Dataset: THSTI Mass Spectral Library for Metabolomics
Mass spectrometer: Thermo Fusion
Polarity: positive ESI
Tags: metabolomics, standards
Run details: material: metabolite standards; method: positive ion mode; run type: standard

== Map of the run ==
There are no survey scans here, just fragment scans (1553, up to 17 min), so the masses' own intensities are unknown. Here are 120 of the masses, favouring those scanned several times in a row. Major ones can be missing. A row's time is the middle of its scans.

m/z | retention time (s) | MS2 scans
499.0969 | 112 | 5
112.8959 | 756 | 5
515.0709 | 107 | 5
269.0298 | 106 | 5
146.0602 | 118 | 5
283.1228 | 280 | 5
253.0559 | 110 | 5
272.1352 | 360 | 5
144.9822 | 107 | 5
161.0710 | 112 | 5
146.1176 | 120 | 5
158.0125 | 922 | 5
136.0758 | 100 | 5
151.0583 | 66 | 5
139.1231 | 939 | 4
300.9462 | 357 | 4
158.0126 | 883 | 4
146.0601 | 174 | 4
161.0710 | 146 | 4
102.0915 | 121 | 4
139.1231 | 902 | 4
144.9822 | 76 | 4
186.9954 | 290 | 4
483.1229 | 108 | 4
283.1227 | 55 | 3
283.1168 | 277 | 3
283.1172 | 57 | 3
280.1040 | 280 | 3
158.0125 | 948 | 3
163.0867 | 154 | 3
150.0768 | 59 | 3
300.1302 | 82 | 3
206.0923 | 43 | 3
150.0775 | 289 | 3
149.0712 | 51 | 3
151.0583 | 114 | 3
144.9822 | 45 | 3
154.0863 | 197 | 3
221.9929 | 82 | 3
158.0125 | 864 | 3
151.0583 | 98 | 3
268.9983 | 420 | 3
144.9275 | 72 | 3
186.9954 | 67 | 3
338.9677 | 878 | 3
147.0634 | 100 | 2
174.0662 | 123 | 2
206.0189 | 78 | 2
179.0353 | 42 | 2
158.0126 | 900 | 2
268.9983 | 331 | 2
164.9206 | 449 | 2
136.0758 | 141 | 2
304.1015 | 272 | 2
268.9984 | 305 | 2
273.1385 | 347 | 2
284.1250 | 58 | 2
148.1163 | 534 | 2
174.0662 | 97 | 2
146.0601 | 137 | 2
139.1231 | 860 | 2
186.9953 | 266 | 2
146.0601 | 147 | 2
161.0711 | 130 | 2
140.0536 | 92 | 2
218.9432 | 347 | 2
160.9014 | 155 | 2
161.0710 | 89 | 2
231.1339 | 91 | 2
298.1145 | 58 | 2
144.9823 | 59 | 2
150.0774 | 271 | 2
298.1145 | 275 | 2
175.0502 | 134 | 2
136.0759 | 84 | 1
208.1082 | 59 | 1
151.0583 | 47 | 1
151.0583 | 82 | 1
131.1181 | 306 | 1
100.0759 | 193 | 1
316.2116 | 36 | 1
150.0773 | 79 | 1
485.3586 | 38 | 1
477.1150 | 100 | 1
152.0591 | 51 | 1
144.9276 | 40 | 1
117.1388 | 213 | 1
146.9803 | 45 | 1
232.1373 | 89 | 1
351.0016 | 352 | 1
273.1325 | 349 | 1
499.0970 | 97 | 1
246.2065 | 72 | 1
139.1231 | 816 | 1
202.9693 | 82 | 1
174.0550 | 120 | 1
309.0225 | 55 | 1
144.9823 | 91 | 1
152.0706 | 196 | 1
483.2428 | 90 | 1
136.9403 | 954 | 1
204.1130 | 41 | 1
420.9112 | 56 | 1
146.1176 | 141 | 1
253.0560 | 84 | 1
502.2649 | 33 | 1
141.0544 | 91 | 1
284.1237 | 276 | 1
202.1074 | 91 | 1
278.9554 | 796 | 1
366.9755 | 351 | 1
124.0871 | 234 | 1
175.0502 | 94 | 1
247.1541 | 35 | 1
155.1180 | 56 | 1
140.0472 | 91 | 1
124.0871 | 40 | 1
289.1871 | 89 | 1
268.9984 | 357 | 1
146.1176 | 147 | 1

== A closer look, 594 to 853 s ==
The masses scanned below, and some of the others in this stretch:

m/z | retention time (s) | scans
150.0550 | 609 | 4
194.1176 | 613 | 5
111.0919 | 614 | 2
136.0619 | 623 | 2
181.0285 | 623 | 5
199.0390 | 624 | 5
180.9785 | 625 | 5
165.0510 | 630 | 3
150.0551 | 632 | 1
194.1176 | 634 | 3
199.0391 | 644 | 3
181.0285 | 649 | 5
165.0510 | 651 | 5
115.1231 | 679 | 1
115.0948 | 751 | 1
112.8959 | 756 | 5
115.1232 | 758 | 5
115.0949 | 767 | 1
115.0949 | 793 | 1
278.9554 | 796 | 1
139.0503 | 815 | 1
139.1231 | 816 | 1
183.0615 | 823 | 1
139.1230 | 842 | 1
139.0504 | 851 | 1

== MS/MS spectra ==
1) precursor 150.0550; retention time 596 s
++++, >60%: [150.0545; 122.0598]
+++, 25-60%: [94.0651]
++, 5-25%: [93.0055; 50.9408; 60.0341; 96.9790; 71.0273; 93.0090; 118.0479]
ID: C8H8NO2+; most likely C8H7NO2 as [M+H]+. No structure assigned.
Fragment ions: 150.0545 precursor | 122.0598 C7H8NO+ | 94.0651 C6H8N+
Possible structures for C8H7NO2 [M+H]+ (probability): 4-Hydroxymandelonitrile, N#CC(O)c1ccc(O)cc1 34% | 5,6-dihydro-1H-indole-2,3-dione, O=C1NC2=CCCC=C2C1=O 5% | 2H-1,4-Benzoxazin-3(4H)-one, O=C1COc2ccccc2N1 4% | not listed 57%

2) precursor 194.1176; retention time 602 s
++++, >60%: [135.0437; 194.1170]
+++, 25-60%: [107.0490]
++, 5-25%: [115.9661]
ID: The ion is C11H16NO2+.
Fragment ions: 194.1170 precursor | 135.0437 C8H7O2+ | 107.0490 C7H7O+

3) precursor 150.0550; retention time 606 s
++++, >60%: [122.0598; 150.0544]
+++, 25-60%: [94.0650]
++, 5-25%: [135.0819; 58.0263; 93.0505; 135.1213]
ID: C8H8NO2+; most likely C8H7NO2 as [M+H]+. No structure assigned.
Fragment ions: 150.0544 precursor | 122.0598 C7H8NO+ | 94.0650 C6H8N+
Possible structures for C8H7NO2 [M+H]+ (probability): 4-Hydroxymandelonitrile, N#CC(O)c1ccc(O)cc1 20% | 2H-1,4-Benzoxazin-3(4H)-one, O=C1COc2ccccc2N1 3% | not listed 77%

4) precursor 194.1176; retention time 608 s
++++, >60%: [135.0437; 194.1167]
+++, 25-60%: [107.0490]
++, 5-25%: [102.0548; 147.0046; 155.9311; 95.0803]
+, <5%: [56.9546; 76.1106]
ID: The ion is C11H16NO2+.
Fragment ions: 194.1167 precursor | 135.0437 C8H7O2+ | 107.0490 C7H7O+ | 102.0548 C4H8NO2+

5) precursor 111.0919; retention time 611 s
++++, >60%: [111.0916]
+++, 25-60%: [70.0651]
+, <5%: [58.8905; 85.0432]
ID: The ion is C6H11N2+.
Fragment ions: 111.0916 precursor | 70.0651 C4H8N+

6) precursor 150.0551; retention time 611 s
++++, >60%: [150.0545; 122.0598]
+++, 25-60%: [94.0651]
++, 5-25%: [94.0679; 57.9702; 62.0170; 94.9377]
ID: C8H8NO2+; most likely C8H7NO2 as [M+H]+. No structure assigned.
Fragment ions: 150.0545 precursor | 122.0598 C7H8NO+ | 94.0651 C6H8N+
Possible structures for C8H7NO2 [M+H]+ (probability): 4-Hydroxymandelonitrile, N#CC(O)c1ccc(O)cc1 21% | not listed 79%

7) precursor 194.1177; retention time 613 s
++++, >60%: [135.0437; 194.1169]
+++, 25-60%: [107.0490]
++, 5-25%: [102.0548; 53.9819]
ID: The ion is C11H16NO2+.
Fragment ions: 194.1169 precursor | 135.0437 C8H7O2+ | 107.0490 C7H7O+ | 102.0548 C4H8NO2+

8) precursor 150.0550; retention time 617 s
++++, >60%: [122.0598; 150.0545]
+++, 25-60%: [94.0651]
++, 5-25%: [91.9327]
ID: C8H8NO2+; most likely C8H7NO2 as [M+H]+. No structure assigned.
Fragment ions: 150.0545 precursor | 122.0598 C7H8NO+ | 94.0651 C6H8N+
Possible structures for C8H7NO2 [M+H]+ (probability): 6,7-dihydro-5H-indole-2,4-dione, O=C1C=C2C(=O)CCCC2=N1 10% | 2-methylpyridine-3,5-dicarbaldehyde, Cc1ncc(C=O)cc1C=O 6% | 6,7-dihydro-1H-indole-2,3-dione, O=C1NC2=C(C=CCC2)C1=O 5% | not listed 79%

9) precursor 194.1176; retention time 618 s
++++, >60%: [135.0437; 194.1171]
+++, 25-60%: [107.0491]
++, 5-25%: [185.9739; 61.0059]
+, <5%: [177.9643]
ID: The ion is C11H16NO2+.
Fragment ions: 194.1171 precursor | 135.0437 C8H7O2+ | 107.0491 C7H7O+

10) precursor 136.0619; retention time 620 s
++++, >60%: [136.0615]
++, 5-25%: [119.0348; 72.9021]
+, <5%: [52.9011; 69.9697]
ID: The ion is C5H6N5+.
Fragment ions: 136.0615 precursor | 119.0348 C5H3N4+

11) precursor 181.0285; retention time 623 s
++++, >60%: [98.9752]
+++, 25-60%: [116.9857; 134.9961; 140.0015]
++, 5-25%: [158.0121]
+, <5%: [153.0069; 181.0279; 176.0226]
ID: Likely calcium adduct ion: CaC6H9N2O2+.

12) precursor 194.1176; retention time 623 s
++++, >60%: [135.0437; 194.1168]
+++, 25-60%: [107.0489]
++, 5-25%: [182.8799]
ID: The ion is C11H16NO2+.
Fragment ions: 194.1168 precursor | 135.0437 C8H7O2+ | 107.0489 C7H7O+

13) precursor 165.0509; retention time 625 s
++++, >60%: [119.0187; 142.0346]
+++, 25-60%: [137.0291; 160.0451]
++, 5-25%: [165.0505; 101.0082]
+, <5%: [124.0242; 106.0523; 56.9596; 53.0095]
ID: Likely magnesium adduct ion: MgC6H9N2O2+.

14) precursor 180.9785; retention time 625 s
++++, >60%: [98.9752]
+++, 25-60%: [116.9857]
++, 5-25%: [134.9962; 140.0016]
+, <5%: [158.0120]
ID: Likely inorganic or metal-containing ion.

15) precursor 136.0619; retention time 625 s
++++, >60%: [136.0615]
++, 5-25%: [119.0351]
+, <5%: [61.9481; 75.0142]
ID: The ion is C5H6N5+.
Fragment ions: 136.0615 precursor | 119.0351 C5H3N4+

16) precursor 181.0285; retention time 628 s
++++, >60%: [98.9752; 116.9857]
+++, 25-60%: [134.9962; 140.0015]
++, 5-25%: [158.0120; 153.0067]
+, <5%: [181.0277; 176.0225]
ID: Likely calcium adduct ion: CaC6H9N2O2+.

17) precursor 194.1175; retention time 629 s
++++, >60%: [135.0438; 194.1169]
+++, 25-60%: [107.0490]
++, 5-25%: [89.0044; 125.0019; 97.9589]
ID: The ion is C11H16NO2+.
Fragment ions: 194.1169 precursor | 135.0438 C8H7O2+ | 107.0490 C7H7O+

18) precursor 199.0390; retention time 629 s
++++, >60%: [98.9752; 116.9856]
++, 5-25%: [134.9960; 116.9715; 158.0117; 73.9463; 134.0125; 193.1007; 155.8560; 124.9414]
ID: Likely inorganic or metal-containing ion.

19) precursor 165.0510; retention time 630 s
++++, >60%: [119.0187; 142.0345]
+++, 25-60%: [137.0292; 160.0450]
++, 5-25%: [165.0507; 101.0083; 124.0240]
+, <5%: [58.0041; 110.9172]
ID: Likely magnesium adduct ion: MgC6H9N2O2+.

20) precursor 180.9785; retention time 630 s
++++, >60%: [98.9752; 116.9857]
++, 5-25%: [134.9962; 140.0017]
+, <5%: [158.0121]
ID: Likely inorganic or metal-containing ion.

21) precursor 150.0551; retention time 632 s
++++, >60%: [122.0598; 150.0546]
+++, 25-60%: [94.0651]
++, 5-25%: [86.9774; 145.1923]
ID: C8H8NO2+; most likely C8H7NO2 as [M+H]+. No structure assigned.
Fragment ions: 150.0546 precursor | 122.0598 C7H8NO+ | 94.0651 C6H8N+
Possible structures for C8H7NO2 [M+H]+ (probability): 4-Hydroxymandelonitrile, N#CC(O)c1ccc(O)cc1 34% | not listed 66%

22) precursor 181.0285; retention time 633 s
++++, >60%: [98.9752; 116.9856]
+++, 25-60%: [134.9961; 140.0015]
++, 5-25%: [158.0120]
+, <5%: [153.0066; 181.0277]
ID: Likely calcium adduct ion: CaC6H9N2O2+.

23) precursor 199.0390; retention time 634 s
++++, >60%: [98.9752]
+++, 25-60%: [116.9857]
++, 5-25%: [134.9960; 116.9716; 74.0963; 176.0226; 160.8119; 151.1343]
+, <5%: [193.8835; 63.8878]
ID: Likely inorganic or metal-containing ion.

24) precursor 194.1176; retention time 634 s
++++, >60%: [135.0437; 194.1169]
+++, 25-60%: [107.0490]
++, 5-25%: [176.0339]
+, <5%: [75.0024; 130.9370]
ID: The ion is C11H16NO2+.
Fragment ions: 194.1169 precursor | 135.0437 C8H7O2+ | 107.0490 C7H7O+

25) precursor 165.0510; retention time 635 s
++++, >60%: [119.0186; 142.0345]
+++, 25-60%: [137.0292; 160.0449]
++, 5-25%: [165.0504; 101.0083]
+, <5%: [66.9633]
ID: Likely magnesium adduct ion: MgC6H9N2O2+.

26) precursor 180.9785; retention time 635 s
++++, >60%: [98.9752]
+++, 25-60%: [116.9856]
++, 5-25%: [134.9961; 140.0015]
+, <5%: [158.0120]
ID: Likely inorganic or metal-containing ion.

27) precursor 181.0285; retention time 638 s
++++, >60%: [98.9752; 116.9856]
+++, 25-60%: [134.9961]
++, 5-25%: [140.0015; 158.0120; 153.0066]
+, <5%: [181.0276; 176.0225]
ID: Likely calcium adduct ion: CaC6H9N2O2+.

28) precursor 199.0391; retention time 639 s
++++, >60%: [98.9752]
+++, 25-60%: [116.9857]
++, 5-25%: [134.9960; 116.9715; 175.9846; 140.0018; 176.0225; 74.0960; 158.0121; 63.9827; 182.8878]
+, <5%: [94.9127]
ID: Likely inorganic or metal-containing ion.

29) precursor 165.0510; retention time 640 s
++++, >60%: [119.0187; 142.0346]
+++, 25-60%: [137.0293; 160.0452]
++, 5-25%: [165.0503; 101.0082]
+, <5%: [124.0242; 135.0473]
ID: Likely magnesium adduct ion: MgC6H9N2O2+.

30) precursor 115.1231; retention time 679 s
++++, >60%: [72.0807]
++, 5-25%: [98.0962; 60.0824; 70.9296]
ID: C6H15N2+; most likely C6H14N2 as [M+H]+. No structure assigned.
Fragment ions: 98.0962 C6H12N+ | 72.0807 C4H10N+

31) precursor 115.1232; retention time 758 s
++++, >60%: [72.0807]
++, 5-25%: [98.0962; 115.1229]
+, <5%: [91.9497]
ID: C6H15N2+; most likely C6H14N2 as [M+H]+. No structure assigned.
Fragment ions: 115.1229 precursor | 98.0962 C6H12N+ | 72.0807 C4H10N+

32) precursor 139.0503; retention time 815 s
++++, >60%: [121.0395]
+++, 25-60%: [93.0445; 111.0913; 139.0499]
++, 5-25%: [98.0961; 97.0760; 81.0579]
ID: C6H7N2O2+; most likely C6H6N2O2 as [M+H]+. No structure assigned.
Fragment ions: 139.0499 precursor | 121.0395 C6H5N2O+ | 93.0445 C5H5N2+
Possible structures for C6H6N2O2 [M+H]+ (probability): Urocanic acid, O=C(O)C=Cc1cnc[nH]1 36% | 2-aminonicotinic acid, Nc1ncccc1C(=O)O 5% | not listed 59%

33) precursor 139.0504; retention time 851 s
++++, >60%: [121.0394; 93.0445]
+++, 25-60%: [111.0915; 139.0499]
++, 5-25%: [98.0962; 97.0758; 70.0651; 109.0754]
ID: C6H7N2O2+; most likely C6H6N2O2 as [M+H]+. No structure assigned.
Fragment ions: 139.0499 precursor | 121.0394 C6H5N2O+ | 93.0445 C5H5N2+
Possible structures for C6H6N2O2 [M+H]+ (probability): Urocanic acid, O=C(O)C=Cc1cnc[nH]1 36% | 2-aminonicotinic acid, Nc1ncccc1C(=O)O 5% | not listed 59%

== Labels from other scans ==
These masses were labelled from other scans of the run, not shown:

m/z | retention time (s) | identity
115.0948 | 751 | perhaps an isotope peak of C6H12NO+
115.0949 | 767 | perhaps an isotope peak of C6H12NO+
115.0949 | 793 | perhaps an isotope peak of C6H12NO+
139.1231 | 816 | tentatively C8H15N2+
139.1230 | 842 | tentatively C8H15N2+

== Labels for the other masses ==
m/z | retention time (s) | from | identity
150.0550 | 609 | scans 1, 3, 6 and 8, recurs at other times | probably C8H7NO2 [M+H]+ (perhaps background, or a peak's tail)
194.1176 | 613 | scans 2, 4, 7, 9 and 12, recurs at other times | C11H16NO2+ (perhaps background, or a peak's tail)
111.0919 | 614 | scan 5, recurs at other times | C6H11N2+ (perhaps background, or a peak's tail)
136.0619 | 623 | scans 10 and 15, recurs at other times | C5H6N5+ (perhaps background, or a peak's tail)
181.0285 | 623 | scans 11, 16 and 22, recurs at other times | probably a calcium adduct ion (perhaps background, or a peak's tail)
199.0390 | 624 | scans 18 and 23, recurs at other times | probably an inorganic or metal-containing ion (perhaps background, or a peak's tail)
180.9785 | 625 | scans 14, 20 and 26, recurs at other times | probably an inorganic or metal-containing ion (perhaps background, or a peak's tail)
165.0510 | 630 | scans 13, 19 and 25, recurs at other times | probably a magnesium adduct ion (perhaps background, or a peak's tail)
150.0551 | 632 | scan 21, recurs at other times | probably C8H7NO2 [M+H]+ (perhaps background, or a peak's tail)
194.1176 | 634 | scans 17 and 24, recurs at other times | C11H16NO2+ (perhaps background, or a peak's tail)
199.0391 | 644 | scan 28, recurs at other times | probably an inorganic or metal-containing ion (perhaps background, or a peak's tail)
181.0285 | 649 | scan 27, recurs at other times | probably a calcium adduct ion (perhaps background, or a peak's tail)
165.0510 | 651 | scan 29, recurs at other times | probably a magnesium adduct ion (perhaps background, or a peak's tail)
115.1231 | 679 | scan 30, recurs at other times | probably C6H14N2 [M+H]+ (perhaps background, or a peak's tail)
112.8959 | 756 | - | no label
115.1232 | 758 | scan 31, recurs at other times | probably C6H14N2 [M+H]+ (perhaps background, or a peak's tail)
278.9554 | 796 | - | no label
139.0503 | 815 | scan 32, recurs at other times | probably C6H6N2O2 [M+H]+ (perhaps background, or a peak's tail)
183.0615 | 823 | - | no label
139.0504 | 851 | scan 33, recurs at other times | probably C6H6N2O2 [M+H]+ (perhaps background, or a peak's tail)